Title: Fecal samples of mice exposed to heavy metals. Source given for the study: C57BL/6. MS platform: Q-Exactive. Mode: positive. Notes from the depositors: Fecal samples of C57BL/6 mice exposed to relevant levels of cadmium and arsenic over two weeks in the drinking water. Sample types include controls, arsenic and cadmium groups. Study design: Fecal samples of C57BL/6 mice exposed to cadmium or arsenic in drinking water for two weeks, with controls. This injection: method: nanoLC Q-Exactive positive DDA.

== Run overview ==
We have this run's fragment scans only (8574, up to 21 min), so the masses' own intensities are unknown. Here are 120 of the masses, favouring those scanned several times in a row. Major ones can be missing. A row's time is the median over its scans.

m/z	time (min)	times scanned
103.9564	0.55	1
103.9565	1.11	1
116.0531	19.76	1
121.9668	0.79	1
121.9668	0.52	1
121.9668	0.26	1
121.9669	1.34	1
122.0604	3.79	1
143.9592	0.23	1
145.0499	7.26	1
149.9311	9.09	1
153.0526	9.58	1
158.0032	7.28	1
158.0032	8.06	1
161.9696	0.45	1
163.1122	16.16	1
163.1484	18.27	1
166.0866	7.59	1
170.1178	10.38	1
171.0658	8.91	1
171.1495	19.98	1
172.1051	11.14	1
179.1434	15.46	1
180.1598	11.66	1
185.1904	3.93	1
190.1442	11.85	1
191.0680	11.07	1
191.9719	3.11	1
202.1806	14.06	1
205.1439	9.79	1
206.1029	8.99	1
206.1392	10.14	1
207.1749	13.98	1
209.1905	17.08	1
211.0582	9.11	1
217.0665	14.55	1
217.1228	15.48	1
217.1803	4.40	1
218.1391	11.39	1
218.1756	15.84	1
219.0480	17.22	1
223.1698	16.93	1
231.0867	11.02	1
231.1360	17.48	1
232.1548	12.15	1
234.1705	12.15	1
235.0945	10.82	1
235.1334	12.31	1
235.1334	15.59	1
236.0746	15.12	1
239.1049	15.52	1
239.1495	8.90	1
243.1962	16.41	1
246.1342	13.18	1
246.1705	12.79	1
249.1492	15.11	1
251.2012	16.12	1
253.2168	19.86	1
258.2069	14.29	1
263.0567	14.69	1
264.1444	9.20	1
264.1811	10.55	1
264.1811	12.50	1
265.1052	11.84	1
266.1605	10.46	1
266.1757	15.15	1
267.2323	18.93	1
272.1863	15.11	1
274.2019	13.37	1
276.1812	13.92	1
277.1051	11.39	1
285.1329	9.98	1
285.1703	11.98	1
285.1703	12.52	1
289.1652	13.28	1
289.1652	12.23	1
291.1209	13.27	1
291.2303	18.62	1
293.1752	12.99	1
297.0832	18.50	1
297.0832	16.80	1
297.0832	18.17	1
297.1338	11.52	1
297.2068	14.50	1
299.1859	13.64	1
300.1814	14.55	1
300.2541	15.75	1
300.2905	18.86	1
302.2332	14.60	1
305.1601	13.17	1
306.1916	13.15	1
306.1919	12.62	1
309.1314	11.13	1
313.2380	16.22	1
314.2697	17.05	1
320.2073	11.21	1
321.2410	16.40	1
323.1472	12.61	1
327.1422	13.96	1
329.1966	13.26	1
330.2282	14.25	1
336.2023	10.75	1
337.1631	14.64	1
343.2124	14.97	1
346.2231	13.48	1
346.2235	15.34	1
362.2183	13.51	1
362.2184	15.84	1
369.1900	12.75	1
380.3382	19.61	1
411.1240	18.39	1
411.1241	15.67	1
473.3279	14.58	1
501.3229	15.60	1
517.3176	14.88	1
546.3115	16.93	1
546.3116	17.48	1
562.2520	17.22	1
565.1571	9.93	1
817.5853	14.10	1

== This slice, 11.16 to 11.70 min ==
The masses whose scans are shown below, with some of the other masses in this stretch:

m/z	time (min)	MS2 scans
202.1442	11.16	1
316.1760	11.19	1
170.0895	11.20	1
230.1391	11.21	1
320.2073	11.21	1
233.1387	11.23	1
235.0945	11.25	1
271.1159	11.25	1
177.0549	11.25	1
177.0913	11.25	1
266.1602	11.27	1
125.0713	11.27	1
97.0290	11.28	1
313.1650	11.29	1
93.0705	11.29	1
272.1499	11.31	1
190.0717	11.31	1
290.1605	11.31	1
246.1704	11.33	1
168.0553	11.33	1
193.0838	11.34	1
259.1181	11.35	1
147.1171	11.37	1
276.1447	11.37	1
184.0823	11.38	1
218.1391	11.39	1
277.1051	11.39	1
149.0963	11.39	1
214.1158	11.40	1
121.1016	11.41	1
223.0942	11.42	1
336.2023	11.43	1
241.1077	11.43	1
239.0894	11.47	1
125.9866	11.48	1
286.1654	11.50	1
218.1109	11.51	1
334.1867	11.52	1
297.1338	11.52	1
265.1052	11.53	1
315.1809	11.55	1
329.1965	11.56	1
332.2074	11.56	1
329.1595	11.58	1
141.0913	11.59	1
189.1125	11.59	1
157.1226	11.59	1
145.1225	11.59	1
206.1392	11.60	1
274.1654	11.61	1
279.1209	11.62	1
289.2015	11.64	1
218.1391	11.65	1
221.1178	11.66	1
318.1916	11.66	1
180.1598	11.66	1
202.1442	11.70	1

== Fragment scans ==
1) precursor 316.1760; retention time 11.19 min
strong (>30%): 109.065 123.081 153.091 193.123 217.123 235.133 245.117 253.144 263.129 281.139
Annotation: Ion formula C15H26NO6+; adduct and structure open.
Peaks:
- 109.065 = C7H9O+
- 123.081 = C8H11O+ loss of C7H15NO5
- 153.091 = C9H13O2+ loss of C6H13NO4
- 193.123 = C12H17O2+ loss of C3H9NO4
- 217.123 = C14H17O2+
- 235.133 = C14H19O3+
- 245.117 = C15H17O3+
- 253.144 = C14H21O4+ loss of CH5NO2
- 263.129 = C15H19O4+ loss of 2 H2O + NH3
- 281.139 = C15H21O5+ loss of H2O + NH3

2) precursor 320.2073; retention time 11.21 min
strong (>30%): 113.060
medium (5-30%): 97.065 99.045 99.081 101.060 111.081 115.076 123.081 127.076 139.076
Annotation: C15H30NO6+; most likely C15H26O6 as [M+NH4]+. No structure assigned.
Chance of each structure for C15H26O6 [M+NH4]+:
- 0.11 CC1(C)OCC(C2OC(C)(C)OC2C2COC(C)(C)O2)O1
- 0.89 other
Peaks:
- 97.065 = C6H9O+
- 99.045 = C5H7O2+
- 99.081 = C6H11O+
- 101.060 = C5H9O2+
- 111.081 = C7H11O+
- 113.060 = C6H9O2+
- 115.076 = C6H11O2+
- 123.081 = C8H11O+
- 127.076 = C7H11O2+ loss of C8H19NO4
- 139.076 = C8H11O2+

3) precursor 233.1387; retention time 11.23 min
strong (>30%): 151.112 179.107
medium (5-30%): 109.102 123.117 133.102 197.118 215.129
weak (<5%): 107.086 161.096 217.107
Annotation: C11H21O5+; most likely C11H20O5 as [M+H]+. No structure assigned.
Chance of each structure for C11H20O5 [M+H]+:
- 0.45 3-hydroxyundecanedioic acid, O=C(O)CCCCCCCC(O)CC(=O)O
- 0.55 other
Peaks:
- 107.086 = C8H11+
- 109.102 = C8H13+ loss of C3H8O5
- 123.117 = C9H15+ loss of C2H6O5
- 133.102 = C10H13+
- 151.112 = C10H15O+
- 161.096 = C11H13O+
- 179.107 = C11H15O2+ loss of 3 H2O
- 197.118 = C11H17O3+ loss of 2 H2O
- 215.129 = C11H19O4+ loss of H2O

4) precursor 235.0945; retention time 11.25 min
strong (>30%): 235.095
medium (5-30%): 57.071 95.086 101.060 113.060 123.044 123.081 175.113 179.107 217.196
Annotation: Ion formula C11H16NaO4+; adduct and structure open. Another ion of the same compound would help confirm this.
Peaks:
- 57.071 = C4H9+ loss of C7H7NaO4
- 95.086 = C7H11+ loss of C4H5NaO4
- 101.060 = C5H9O2+ loss of C6H7NaO2
- 113.060 = C6H9O2+ loss of C5H7NaO2
- 123.044 = C7H7O2+ loss of C4H9NaO2
- 123.081 = C8H11O+ loss of C3H5NaO3
- 235.095 = C11H16NaO4+ (precursor)

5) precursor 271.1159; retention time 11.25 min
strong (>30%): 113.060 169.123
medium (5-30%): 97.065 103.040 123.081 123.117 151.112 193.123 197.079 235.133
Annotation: Ion formula C11H20NaO6+; adduct and structure open. Another ion of the same compound would help confirm this.
Peaks:
- 97.065 = C6H9O+ loss of C5H11NaO5
- 103.040 = C4H7O3+ loss of C7H13NaO3
- 113.060 = C6H9O2+ loss of C5H11NaO4
- 123.081 = C8H11O+
- 123.117 = C9H15+ loss of C2H5NaO6
- 151.112 = C10H15O+
- 169.123 = C10H17O2+ loss of CH3NaO4
- 197.079 = C8H14NaO4+ loss of C3H6O2

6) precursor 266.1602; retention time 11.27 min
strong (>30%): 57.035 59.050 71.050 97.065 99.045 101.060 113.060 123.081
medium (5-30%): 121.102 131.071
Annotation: C11H24NO6+; most likely C11H20O6 as [M+NH4]+. No structure assigned.
Peaks:
- 57.035 = C3H5O+
- 59.050 = C3H7O+
- 71.050 = C4H7O+ loss of C7H17NO5
- 97.065 = C6H9O+
- 99.045 = C5H7O2+
- 101.060 = C5H9O2+ loss of C6H15NO4
- 113.060 = C6H9O2+
- 121.102 = C9H13+
- 123.081 = C8H11O+
- 131.071 = C6H11O3+ loss of C5H13NO3

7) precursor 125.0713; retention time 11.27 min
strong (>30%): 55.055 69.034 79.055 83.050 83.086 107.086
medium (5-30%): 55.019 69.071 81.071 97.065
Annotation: C6H9N2O+; most likely C6H8N2O as [M+H]+. No structure assigned.

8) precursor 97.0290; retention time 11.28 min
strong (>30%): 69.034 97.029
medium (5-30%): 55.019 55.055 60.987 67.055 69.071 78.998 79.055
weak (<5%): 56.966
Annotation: Ion formula C5H5O2+; adduct and structure open.

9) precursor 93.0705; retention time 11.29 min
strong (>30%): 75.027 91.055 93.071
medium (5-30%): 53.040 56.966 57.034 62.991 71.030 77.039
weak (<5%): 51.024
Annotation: Ion formula C7H9+; adduct and structure open. May be an in-source fragment.

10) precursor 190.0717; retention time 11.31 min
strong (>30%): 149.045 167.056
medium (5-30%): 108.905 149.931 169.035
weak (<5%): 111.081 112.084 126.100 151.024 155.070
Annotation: Reads as siloxane background ion.

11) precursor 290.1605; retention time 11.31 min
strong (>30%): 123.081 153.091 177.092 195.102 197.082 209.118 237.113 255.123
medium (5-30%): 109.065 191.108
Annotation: C13H24NO6+; most likely C13H20O6 as [M+NH4]+. No structure assigned.
Peaks:
- 109.065 = C7H9O+ loss of C6H15NO5
- 123.081 = C8H11O+ loss of C5H13NO5
- 153.091 = C9H13O2+ loss of C4H11NO4
- 177.092 = C11H13O2+
- 191.108 = C12H15O2+
- 195.102 = C11H15O3+
- 197.082 = C10H13O4+
- 209.118 = C12H17O3+
- 237.113 = C13H17O4+ loss of 2 H2O + NH3
- 255.123 = C13H19O5+ loss of H2O + NH3

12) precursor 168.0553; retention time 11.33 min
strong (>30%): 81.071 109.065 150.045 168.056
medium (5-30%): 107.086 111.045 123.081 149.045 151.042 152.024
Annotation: Losses from the precursor: H2O to 150.045. No confident formula. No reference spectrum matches.

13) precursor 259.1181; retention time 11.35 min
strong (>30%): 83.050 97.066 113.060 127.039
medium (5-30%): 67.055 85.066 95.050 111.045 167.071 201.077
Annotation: Ion formula C12H19O6+; adduct and structure open.
Peaks:
- 67.055 = C5H7+ loss of C7H12O6
- 83.050 = C5H7O+ loss of C7H12O5
- 85.066 = C5H9O+ loss of C7H10O5
- 95.050 = C6H7O+ loss of C6H12O5
- 97.066 = C6H9O+ loss of C6H10O5
- 111.045 = C6H7O2+ loss of C6H12O4
- 113.060 = C6H9O2+ loss of C6H10O4
- 127.039 = C6H7O3+ loss of C6H12O3
- 167.071 = C9H11O3+ loss of C3H8O3
- 201.077 = C9H13O5+ loss of C3H6O

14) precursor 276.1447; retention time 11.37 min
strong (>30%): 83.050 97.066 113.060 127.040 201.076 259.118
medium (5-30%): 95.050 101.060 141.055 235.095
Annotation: C12H22NO6+; most likely C12H18O6 as [M+NH4]+. No structure assigned.
Peaks:
- 83.050 = C5H7O+ loss of C7H15NO5
- 95.050 = C6H7O+ loss of C6H15NO5
- 97.066 = C6H9O+ loss of C6H13NO5
- 101.060 = C5H9O2+ loss of C7H13NO4
- 113.060 = C6H9O2+ loss of C6H13NO4
- 127.040 = C6H7O3+ loss of C6H15NO3
- 141.055 = C7H9O3+ loss of C5H13NO3
- 201.076 = C9H13O5+ loss of C3H9NO
- 259.118 = C12H19O6+ loss of NH3

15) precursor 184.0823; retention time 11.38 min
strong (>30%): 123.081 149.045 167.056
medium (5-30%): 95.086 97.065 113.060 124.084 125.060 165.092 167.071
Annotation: Losses from the precursor: NH3 to 167.056, H2O + NH3 to 149.045. No confident formula. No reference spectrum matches.

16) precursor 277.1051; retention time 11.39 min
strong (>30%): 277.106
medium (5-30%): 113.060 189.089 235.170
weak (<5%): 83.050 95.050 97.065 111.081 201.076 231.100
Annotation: C13H18NaO5+; most likely C13H18O5 as [M+Na]+. No structure assigned.
Peaks:
- 83.050 = C5H7O+ loss of C8H11NaO4
- 95.050 = C6H7O+ loss of C7H11NaO4
- 97.065 = C6H9O+ loss of C7H9NaO4
- 111.081 = C7H11O+ loss of C6H7NaO4
- 113.060 = C6H9O2+ loss of C7H9NaO3
- 189.089 = C10H14NaO2+ loss of C3H4O3
- 201.076 = C9H13O5+ loss of C4H5Na
- 231.100 = C12H16NaO3+ loss of CH2O2
- 277.106 = C13H18NaO5+ (precursor)

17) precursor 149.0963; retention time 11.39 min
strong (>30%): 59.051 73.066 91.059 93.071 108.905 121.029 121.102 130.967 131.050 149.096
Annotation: Ion formula C10H13O+; adduct and structure open. This scan alone may not settle the call.

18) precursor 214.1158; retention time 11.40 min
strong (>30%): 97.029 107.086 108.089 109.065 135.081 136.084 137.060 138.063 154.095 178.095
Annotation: Ion formula probably C11H17O4+. The selected precursor is its M+1 isotope peak.

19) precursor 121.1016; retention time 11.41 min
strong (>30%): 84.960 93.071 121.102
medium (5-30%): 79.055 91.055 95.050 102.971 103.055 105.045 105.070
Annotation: Ion formula C9H13+; adduct and structure open.
Chance of each structure for C9H14O [M+H-H2O]+:
- 0.13 2-methylocta-3,5,7-trien-2-ol, C=CC=CC=CC(C)(C)O
- 0.09 nona-3,5,7-trien-2-ol, CC=CC=CC=CC(C)O
- 0.04 2,6-dimethylhept-5-en-3-yn-2-ol, CC(C)=CC#CC(C)(C)O
- 0.74 other
Peaks:
- 79.055 = C6H7+ loss of C3H6
- 91.055 = C7H7+ loss of C2H6
- 93.071 = C7H9+ loss of C2H4
- 105.070 = C8H9+ loss of CH4
- 121.102 = C9H13+ (precursor)

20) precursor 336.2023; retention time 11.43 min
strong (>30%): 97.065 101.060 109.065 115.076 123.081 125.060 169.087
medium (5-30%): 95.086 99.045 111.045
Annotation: C15H30NO7+; most likely C15H26O7 as [M+NH4]+. No structure assigned.
Peaks:
- 95.086 = C7H11+
- 97.065 = C6H9O+
- 99.045 = C5H7O2+
- 101.060 = C5H9O2+
- 109.065 = C7H9O+
- 111.045 = C6H7O2+
- 115.076 = C6H11O2+
- 123.081 = C8H11O+
- 125.060 = C7H9O2+
- 169.087 = C9H13O3+

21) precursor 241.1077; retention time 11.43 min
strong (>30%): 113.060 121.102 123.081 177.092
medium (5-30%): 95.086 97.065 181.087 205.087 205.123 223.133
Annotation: C12H17O5+; most likely C12H16O5 as [M+H]+. No structure assigned.
Peaks:
- 95.086 = C7H11+ loss of C5H6O5
- 97.065 = C6H9O+ loss of C6H8O4
- 113.060 = C6H9O2+ loss of C6H8O3
- 121.102 = C9H13+ loss of C3H4O5
- 123.081 = C8H11O+ loss of C4H6O4
- 177.092 = C11H13O2+ loss of CH2O2 + H2O
- 181.087 = C10H13O3+ loss of C2H4O2
- 205.087 = C12H13O3+ loss of 2 H2O

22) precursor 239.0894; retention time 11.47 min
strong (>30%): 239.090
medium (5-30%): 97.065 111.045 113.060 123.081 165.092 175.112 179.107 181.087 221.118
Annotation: Ion formula C10H16NaO5+; adduct and structure open. Another ion of the same compound would help confirm this.
Peaks:
- 97.065 = C6H9O+ loss of C4H7NaO4
- 111.045 = C6H7O2+ loss of C4H9NaO3
- 113.060 = C6H9O2+ loss of C4H7NaO3
- 123.081 = C8H11O+ loss of C2H5NaO4
- 165.092 = C10H13O2+
- 181.087 = C10H13O3+
- 239.090 = C10H16NaO5+ (precursor)

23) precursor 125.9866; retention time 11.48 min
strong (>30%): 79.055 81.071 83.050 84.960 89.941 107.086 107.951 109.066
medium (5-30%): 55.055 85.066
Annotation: No confident formula. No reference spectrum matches.

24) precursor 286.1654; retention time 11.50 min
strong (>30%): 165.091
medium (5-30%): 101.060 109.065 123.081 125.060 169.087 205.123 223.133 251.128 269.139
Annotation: Ion formula C14H24NO5+; adduct and structure open.
Peaks:
- 101.060 = C5H9O2+ loss of C9H15NO3
- 109.065 = C7H9O+ loss of C7H15NO4
- 123.081 = C8H11O+ loss of C6H13NO4
- 125.060 = C7H9O2+ loss of C7H15NO3
- 165.091 = C10H13O2+ loss of C4H11NO3
- 169.087 = C9H13O3+ loss of C5H11NO2
- 205.123 = C13H17O2+
- 223.133 = C13H19O3+ loss of CH5NO2
- 251.128 = C14H19O4+ loss of H2O + NH3
- 269.139 = C14H21O5+ loss of NH3

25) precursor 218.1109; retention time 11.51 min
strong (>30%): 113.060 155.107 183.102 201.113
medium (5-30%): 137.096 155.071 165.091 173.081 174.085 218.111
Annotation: Ion formula C10H17O5+; adduct and structure open. The selected precursor is its M+1 isotope peak.

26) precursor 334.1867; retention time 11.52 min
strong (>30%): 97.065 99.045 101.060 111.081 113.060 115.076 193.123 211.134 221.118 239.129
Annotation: C15H28NO7+; most likely C15H24O7 as [M+NH4]+. No structure assigned.
Peaks:
- 97.065 = C6H9O+
- 99.045 = C5H7O2+
- 101.060 = C5H9O2+
- 111.081 = C7H11O+
- 113.060 = C6H9O2+
- 115.076 = C6H11O2+
- 193.123 = C12H17O2+
- 211.134 = C12H19O3+ loss of C3H9NO4
- 221.118 = C13H17O3+
- 239.129 = C13H19O4+

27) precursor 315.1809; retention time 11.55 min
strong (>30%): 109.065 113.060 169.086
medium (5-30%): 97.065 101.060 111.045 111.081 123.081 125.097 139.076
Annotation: Ion formula C16H27O6+; adduct and structure open.
Peaks:
- 97.065 = C6H9O+
- 101.060 = C5H9O2+
- 109.065 = C7H9O+
- 111.045 = C6H7O2+
- 111.081 = C7H11O+
- 113.060 = C6H9O2+
- 123.081 = C8H11O+ loss of C8H16O5
- 125.097 = C8H13O+ loss of C8H14O5
- 139.076 = C8H11O2+ loss of C8H16O4
- 169.086 = C9H13O3+ loss of C7H14O3

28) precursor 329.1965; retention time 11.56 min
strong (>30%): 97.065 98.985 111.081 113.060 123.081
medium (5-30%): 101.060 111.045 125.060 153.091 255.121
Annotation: C17H29O6+; most likely C17H28O6 as [M+H]+. No structure assigned.
Peaks:
- 97.065 = C6H9O+
- 101.060 = C5H9O2+
- 111.045 = C6H7O2+
- 111.081 = C7H11O+
- 113.060 = C6H9O2+
- 123.081 = C8H11O+
- 125.060 = C7H9O2+
- 153.091 = C9H13O2+ loss of C8H16O4

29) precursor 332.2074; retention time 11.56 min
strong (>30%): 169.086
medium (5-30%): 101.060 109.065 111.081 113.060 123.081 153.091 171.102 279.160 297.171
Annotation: Ion formula C16H30NO6+; adduct and structure open.
Peaks:
- 101.060 = C5H9O2+
- 109.065 = C7H9O+
- 111.081 = C7H11O+
- 113.060 = C6H9O2+
- 123.081 = C8H11O+
- 153.091 = C9H13O2+ loss of C7H17NO4
- 169.086 = C9H13O3+ loss of C7H17NO3
- 171.102 = C9H15O3+ loss of C7H15NO3
- 279.160 = C16H23O4+ loss of 2 H2O + NH3
- 297.171 = C16H25O5+ loss of H2O + NH3

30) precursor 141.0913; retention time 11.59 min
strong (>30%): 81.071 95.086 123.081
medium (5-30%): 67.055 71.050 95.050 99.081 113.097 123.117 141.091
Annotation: Ion formula C8H13O2+; adduct and structure open.
Peaks:
- 67.055 = C5H7+ loss of C3H6O2
- 71.050 = C4H7O+ loss of C4H6O
- 81.071 = C6H9+ loss of C2H4O2
- 95.050 = C6H7O+ loss of C2H6O
- 95.086 = C7H11+ loss of CH2O2
- 99.081 = C6H11O+ loss of C2H2O
- 113.097 = C7H13O+ loss of CO
- 123.081 = C8H11O+ loss of H2O
- 141.091 = C8H13O2+ (precursor)

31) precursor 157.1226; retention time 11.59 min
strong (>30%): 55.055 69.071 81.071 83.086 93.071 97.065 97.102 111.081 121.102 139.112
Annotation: C9H17O2+; most likely C9H16O2 as [M+H]+. No structure assigned.
Peaks:
- 55.055 = C4H7+ loss of C5H10O2
- 69.071 = C5H9+ loss of C4H8O2
- 81.071 = C6H9+ loss of C3H8O2
- 83.086 = C6H11+ loss of C3H6O2
- 93.071 = C7H9+
- 97.065 = C6H9O+ loss of C3H8O
- 97.102 = C7H13+ loss of C2H4O2
- 111.081 = C7H11O+ loss of C2H6O
- 121.102 = C9H13+ loss of 2 H2O
- 139.112 = C9H15O+ loss of H2O

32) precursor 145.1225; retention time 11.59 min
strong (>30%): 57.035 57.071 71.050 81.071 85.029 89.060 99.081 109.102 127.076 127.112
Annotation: C8H17O2+; most likely C8H16O2 as [M+H]+. No structure assigned.
Chance of each structure for C8H16O2 [M+H]+:
- 0.16 Valproic acid, CCCC(CCC)C(=O)O
- 0.06 2-ethylidenehexane-1,1-diol, CC=C(CCCC)C(O)O
- 0.05 5-methylhept-2-ene-1,4-diol, CCC(C)C(O)C=CCO
- 0.03 oct-2-ene-1,4-diol, CCCCC(O)C=CCO
- 0.70 other
Peaks:
- 57.035 = C3H5O+ loss of C5H12O
- 57.071 = C4H9+ loss of C4H8O2
- 71.050 = C4H7O+ loss of C4H10O
- 81.071 = C6H9+
- 99.081 = C6H11O+ loss of C2H6O
- 109.102 = C8H13+ loss of 2 H2O
- 127.112 = C8H15O+ loss of H2O

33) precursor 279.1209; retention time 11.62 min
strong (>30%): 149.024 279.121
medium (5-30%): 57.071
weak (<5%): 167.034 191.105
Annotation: Ion formula C13H20NaO5+; adduct and structure open. Another ion of the same compound would help confirm this.
Peaks:
- 57.071 = C4H9+
- 149.024 = C8H5O3+
- 279.121 = C13H20NaO5+ (precursor)

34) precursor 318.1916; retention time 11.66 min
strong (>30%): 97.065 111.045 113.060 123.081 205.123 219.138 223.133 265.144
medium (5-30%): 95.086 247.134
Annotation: C15H28NO6+; most likely C15H24O6 as [M+NH4]+. No structure assigned.
Peaks:
- 95.086 = C7H11+
- 97.065 = C6H9O+
- 111.045 = C6H7O2+
- 113.060 = C6H9O2+
- 123.081 = C8H11O+ loss of C7H17NO5
- 205.123 = C13H17O2+
- 223.133 = C13H19O3+
- 247.134 = C15H19O3+
- 265.144 = C15H21O4+ loss of 2 H2O + NH3

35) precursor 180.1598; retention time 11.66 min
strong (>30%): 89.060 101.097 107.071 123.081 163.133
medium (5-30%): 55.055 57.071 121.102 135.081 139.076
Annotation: Ion formula C8H22NO3+; adduct and structure open.
Peaks:
- 55.055 = C4H7+
- 57.071 = C4H9+
- 89.060 = C4H9O2+
- 101.097 = C6H13O+
- 107.071 = C4H11O3+ loss of C4H11N
- 163.133 = C8H19O3+ loss of NH3

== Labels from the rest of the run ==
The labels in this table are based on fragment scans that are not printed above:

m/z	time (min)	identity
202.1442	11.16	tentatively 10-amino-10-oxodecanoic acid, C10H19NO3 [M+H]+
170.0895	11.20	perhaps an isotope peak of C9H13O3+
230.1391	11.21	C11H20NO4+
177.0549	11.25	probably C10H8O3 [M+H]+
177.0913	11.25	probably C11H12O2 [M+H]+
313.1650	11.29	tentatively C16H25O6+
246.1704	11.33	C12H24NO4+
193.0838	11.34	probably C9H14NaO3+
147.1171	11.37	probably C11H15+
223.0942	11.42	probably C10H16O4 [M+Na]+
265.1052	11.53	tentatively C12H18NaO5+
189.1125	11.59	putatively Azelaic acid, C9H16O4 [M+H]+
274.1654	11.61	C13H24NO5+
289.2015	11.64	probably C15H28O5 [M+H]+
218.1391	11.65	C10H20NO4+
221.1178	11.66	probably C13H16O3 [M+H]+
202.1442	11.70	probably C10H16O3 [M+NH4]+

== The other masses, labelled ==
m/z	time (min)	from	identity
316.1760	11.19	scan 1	C15H26NO6+
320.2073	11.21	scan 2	probably C15H26O6 [M+NH4]+
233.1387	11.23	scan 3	probably C11H20O5 [M+H]+
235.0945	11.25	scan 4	probably C11H16NaO4+
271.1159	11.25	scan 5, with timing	probably [M+Na]+ of the molecule that gives 266.1602 (C11H20O6)
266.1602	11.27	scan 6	probably C11H20O6 [M+NH4]+
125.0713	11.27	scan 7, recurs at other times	probably C6H8N2O [M+H]+ (perhaps background, or a peak's tail)
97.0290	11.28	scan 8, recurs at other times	probably C5H5O2+ (perhaps background, or a peak's tail)
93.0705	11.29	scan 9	probably C7H9+
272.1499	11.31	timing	probably [M+NH4]+ of the molecule that gives 277.1051 (C13H18O5)
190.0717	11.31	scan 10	probably a siloxane background ion
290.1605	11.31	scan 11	probably C13H20O6 [M+NH4]+
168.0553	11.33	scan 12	unknown
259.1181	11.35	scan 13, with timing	probably [M+H]+ of the molecule that gives 276.1447 (C12H18O6)
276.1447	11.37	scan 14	probably C12H18O6 [M+NH4]+
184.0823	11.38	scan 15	unknown
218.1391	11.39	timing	probably [M+NH4]+ of the molecule that gives 223.0942 (C10H16O4)
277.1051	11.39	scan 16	probably C13H18O5 [M+Na]+
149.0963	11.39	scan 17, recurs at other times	probably C10H13O+ (perhaps background, or a peak's tail)
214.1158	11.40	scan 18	perhaps an isotope peak of C11H17O4+
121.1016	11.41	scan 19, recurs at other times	C9H13+ (perhaps background, or a peak's tail)
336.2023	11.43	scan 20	probably C15H26O7 [M+NH4]+
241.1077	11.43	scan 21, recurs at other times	probably C12H16O5 [M+H]+ (perhaps background, or a peak's tail)
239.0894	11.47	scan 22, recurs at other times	probably C10H16NaO5+ (perhaps background, or a peak's tail)
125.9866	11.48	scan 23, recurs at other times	unknown (perhaps background, or a peak's tail)
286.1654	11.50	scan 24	C14H24NO5+
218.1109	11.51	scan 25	perhaps an isotope peak of C10H17O5+
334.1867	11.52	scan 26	probably C15H24O7 [M+NH4]+
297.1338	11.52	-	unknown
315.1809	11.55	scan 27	C16H27O6+
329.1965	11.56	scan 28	probably C17H28O6 [M+H]+
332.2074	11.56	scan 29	C16H30NO6+
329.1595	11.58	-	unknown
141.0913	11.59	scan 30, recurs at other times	C8H13O2+ (perhaps background, or a peak's tail)
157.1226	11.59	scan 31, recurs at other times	probably C9H16O2 [M+H]+ (perhaps background, or a peak's tail)
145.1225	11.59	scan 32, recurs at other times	probably C8H16O2 [M+H]+ (perhaps background, or a peak's tail)
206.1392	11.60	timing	probably [M+NH4]+ of the molecule that gives 189.1125 (putatively Azelaic acid)
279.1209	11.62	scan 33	probably C13H20NaO5+
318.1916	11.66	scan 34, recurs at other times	probably C15H24O6 [M+NH4]+ (perhaps background, or a peak's tail)
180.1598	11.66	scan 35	C8H22NO3+

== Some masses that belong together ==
- At 11.27 min, 2 masses probably come from one molecule, C11H20O6: 266.1602 [M+NH4]+ and 271.1159 [M+Na]+.
- At 11.37 min, 2 masses probably come from one molecule, C12H18O6: 276.1447 [M+NH4]+ and 259.1181 [M+H]+.
- At 11.39 min, 2 masses probably come from one molecule, C13H18O5: 277.1051 [M+Na]+ and 272.1499 [M+NH4]+.
- At 11.42 min, 2 masses probably come from one molecule, C10H16O4: 223.0942 [M+Na]+ and 218.1391 [M+NH4]+.
- At 11.59 min, 2 masses probably come from one molecule, putatively Azelaic acid (C9H16O4): 189.1125 [M+H]+ and 206.1392 [M+NH4]+.